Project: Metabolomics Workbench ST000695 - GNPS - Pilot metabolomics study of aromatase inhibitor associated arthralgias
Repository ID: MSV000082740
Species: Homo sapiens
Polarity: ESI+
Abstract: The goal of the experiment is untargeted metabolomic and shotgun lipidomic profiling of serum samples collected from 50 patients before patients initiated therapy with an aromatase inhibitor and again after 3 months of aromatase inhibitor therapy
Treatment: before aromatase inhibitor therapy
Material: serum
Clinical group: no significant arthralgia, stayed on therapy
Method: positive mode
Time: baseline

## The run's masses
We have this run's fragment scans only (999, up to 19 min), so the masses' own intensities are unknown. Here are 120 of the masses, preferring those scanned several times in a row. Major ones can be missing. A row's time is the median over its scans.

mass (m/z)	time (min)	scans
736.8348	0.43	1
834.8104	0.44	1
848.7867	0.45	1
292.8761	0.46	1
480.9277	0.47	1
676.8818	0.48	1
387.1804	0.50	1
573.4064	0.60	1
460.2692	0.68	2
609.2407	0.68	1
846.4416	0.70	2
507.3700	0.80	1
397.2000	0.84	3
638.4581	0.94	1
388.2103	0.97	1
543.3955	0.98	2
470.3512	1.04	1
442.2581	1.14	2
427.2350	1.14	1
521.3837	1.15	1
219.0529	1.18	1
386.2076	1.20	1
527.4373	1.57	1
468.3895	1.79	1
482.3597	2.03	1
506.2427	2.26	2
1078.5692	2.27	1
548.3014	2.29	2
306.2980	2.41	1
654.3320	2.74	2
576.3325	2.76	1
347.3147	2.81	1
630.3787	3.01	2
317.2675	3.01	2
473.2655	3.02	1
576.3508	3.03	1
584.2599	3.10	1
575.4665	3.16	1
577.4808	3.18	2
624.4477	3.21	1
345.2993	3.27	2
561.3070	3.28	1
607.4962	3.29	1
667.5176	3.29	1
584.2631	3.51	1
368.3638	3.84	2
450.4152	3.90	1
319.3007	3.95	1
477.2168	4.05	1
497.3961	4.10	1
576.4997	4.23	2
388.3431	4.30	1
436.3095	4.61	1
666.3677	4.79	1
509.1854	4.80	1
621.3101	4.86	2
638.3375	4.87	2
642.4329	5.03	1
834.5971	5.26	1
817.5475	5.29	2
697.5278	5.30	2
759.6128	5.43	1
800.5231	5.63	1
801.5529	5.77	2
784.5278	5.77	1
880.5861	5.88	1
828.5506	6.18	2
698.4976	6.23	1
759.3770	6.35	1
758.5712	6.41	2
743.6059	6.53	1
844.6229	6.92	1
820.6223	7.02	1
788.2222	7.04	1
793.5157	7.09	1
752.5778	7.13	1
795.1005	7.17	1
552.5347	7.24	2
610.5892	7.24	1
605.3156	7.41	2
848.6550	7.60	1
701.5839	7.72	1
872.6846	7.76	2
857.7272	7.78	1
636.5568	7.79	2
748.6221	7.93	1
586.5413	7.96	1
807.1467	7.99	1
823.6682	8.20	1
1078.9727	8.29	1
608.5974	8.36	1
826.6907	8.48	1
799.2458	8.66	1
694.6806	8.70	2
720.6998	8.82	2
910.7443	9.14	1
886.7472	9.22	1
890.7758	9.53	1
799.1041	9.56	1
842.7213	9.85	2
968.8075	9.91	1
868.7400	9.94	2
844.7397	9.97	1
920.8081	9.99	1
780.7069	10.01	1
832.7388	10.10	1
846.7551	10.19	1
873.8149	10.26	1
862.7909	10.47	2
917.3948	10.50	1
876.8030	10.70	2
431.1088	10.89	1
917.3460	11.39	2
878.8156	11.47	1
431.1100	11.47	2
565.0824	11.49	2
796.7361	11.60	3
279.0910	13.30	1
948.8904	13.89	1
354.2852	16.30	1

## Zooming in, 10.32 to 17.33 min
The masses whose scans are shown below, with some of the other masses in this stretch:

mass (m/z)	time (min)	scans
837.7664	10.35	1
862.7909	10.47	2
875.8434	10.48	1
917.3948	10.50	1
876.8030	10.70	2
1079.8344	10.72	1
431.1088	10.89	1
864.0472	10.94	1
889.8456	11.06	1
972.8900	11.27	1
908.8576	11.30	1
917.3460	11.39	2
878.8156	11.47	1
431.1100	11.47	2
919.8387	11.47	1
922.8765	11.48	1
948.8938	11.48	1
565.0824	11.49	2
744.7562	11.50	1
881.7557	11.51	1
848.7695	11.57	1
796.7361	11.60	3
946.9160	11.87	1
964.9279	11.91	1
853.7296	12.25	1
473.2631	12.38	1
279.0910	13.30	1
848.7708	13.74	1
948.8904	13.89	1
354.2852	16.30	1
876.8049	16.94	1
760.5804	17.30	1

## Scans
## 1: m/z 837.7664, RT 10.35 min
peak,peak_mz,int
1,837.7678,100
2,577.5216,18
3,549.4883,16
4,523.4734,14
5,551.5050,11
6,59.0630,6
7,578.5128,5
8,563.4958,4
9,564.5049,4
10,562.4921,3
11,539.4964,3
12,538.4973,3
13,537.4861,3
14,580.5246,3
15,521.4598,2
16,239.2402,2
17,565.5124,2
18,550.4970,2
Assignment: Ion formula C51H101N2O6+; adduct and structure open. Another ion of the same compound would help confirm this. Confidence 0.94.
Peaks:
  m/z 521.4598 C33H61O4+
  m/z 523.4734 C33H63O4+
  m/z 537.4861 C34H65O4+
  m/z 551.5050 C35H67O4+
  m/z 563.4958 C35H65NO4+•
  m/z 577.5216 C37H69O4+
  m/z 578.5128 C36H68NO4+
  m/z 837.7678 C51H101N2O6+ precursor

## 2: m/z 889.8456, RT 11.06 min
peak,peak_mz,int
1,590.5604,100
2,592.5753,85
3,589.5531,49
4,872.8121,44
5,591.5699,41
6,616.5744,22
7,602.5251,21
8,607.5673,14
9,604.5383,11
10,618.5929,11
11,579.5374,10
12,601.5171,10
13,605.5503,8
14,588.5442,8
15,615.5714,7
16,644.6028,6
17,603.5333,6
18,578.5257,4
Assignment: Best ion formula, uncertain: C57H110NO5+. What was isolated is the M+1 isotope of that ion.

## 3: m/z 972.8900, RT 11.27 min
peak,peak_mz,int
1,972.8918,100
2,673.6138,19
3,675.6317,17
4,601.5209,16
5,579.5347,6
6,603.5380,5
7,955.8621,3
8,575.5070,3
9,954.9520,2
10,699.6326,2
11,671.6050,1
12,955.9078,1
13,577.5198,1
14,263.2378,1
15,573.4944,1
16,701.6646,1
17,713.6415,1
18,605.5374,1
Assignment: Likely formula C62H114O6 ([M+NH4]+, ion C62H118NO6+). Confidence 0.98. Class: Glycerolipids.
Peaks:
  m/z 263.2378 C18H31O+
  m/z 575.5070 C37H67O4+
  m/z 577.5198 C37H69O4+
  m/z 579.5347 C37H71O4+
  m/z 601.5209 C39H69O4+
  m/z 603.5380 C39H71O4+
  m/z 673.6138 C44H81O4+
  m/z 675.6317 C44H83O4+
  m/z 699.6326 C46H83O4+
  m/z 701.6646 C43H89O6+
  m/z 713.6415 C47H85O4+
  m/z 972.8918 C62H118NO6+ precursor

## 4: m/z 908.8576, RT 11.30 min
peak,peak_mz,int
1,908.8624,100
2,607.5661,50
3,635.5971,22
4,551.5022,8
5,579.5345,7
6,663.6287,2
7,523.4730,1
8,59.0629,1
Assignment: Best ion formula, uncertain: C57H114NO6+.
Peaks:
  m/z 551.5022 C35H67O4+
  m/z 579.5345 C37H71O4+
  m/z 607.5661 C39H75O4+
  m/z 635.5971 C41H79O4+
  m/z 908.8624 C57H114NO6+ precursor

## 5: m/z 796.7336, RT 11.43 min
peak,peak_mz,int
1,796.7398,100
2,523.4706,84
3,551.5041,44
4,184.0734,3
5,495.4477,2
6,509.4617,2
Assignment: Likely formula C49H94O6 ([M+NH4]+, ion C49H98NO6+). Confidence 0.97. Class: Glycerolipids.
Peaks:
  m/z 523.4706 C33H63O4+
  m/z 551.5041 C35H67O4+
  m/z 796.7398 C49H98NO6+ precursor

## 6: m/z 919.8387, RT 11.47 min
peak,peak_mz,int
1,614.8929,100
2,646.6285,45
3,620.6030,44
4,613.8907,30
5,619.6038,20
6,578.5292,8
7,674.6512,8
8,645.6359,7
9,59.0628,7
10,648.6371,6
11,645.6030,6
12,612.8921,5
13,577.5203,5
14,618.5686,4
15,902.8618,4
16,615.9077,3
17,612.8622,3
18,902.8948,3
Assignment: Best ion formula, uncertain: C57H111N2O6+. Another ion of the same compound would help confirm this.

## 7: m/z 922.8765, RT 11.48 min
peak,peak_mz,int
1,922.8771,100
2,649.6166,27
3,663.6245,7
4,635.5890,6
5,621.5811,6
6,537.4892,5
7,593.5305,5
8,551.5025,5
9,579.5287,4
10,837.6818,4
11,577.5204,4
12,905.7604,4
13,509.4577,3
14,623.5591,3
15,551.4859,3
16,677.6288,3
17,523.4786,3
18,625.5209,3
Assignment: Ion formula C58H116NO6+; adduct and structure open. Confidence 0.96. Class: Glycerolipids.
Peaks:
  m/z 509.4577 C32H61O4+
  m/z 537.4892 C34H65O4+
  m/z 551.5025 C35H67O4+
  m/z 621.5811 C40H77O4+
  m/z 623.5591 C39H75O5+
  m/z 649.6166 C42H81O4+
  m/z 922.8771 C58H116NO6+ precursor

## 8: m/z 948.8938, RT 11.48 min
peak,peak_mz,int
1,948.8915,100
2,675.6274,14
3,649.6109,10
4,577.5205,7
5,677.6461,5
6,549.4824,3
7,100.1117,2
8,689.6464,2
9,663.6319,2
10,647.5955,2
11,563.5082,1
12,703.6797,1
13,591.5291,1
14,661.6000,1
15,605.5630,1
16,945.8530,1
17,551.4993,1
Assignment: Ion formula C60H118NO6+; adduct and structure open. Confidence 1.00. Class: Glycerolipids.
Peaks:
  m/z 563.5082 C36H67O4+
  m/z 577.5205 C37H69O4+
  m/z 647.5955 C42H79O4+
  m/z 649.6109 C42H81O4+
  m/z 663.6319 C43H83O4+
  m/z 675.6274 C44H83O4+
  m/z 677.6461 C44H85O4+
  m/z 689.6464 C45H85O4+
  m/z 948.8915 C60H118NO6+ precursor

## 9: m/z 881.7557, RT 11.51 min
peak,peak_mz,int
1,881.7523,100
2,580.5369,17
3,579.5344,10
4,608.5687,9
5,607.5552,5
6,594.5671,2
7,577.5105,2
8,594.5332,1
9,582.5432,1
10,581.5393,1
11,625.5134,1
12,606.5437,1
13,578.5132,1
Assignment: Best ion formula, uncertain: C55H102NaO6+. Another ion of the same compound would help confirm this.

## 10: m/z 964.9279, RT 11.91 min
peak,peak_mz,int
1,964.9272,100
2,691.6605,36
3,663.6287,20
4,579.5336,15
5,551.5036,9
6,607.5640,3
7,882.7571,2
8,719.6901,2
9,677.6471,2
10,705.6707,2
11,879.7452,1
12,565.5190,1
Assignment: [M+NH4]+ of TG 58:0, C61H118O6 (rule-based lipid annotation).
Peaks:
  m/z 551.5036 C35H67O4+
  m/z 579.5336 C37H71O4+
  m/z 607.5640 C39H75O4+
  m/z 663.6287 C43H83O4+
  m/z 677.6471 C44H85O4+
  m/z 691.6605 C45H87O4+
  m/z 719.6901 C47H91O4+
  m/z 964.9272 C61H122NO6+ precursor

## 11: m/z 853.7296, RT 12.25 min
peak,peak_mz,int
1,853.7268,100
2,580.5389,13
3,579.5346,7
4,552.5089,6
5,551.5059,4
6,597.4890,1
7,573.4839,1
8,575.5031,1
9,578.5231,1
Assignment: Best ion formula, uncertain: C53H98NaO6+. Another ion of the same compound would help confirm this. Confidence 0.79.
Peaks:
  m/z 573.4839 C35H66NaO4+
  m/z 597.4890 C37H66NaO4+
  m/z 853.7268 C53H98NaO6+ precursor

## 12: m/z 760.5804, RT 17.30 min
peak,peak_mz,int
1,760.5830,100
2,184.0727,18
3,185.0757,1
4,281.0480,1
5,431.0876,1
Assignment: Likely formula C42H83NO8P ([M]+, ion C42H83NO8P+). Confidence 0.78.
Peaks:
  m/z 184.0727 C5H15NO4P+
  m/z 760.5830 C42H83NO8P+ precursor

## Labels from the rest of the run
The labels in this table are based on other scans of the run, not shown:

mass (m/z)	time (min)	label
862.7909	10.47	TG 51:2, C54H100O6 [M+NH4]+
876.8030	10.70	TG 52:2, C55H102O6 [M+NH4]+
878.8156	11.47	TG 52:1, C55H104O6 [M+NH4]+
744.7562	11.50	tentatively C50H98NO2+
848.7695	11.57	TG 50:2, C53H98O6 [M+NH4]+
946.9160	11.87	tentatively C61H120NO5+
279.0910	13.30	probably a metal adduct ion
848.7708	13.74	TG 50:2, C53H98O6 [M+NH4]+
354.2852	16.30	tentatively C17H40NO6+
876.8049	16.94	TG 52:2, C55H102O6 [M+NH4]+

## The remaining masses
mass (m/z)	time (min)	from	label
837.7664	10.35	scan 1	probably C51H101N2O6+
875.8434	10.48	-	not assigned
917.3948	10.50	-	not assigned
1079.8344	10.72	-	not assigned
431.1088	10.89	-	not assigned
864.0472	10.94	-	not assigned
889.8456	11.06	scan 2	perhaps an isotope peak of C57H110NO5+
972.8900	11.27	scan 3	probably C62H114O6 [M+NH4]+
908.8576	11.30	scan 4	tentatively C57H114NO6+
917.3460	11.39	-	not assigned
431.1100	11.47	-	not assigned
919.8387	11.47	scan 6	tentatively C57H111N2O6+
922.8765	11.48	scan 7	C58H116NO6+
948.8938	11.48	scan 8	C60H118NO6+
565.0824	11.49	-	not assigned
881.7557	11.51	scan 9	tentatively C55H102NaO6+
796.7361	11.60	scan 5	probably C49H94O6 [M+NH4]+
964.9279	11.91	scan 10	TG 58:0, C61H118O6 [M+NH4]+
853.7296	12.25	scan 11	tentatively C53H98NaO6+
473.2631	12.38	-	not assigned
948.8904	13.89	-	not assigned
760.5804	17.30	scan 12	probably C42H83NO8P [M]+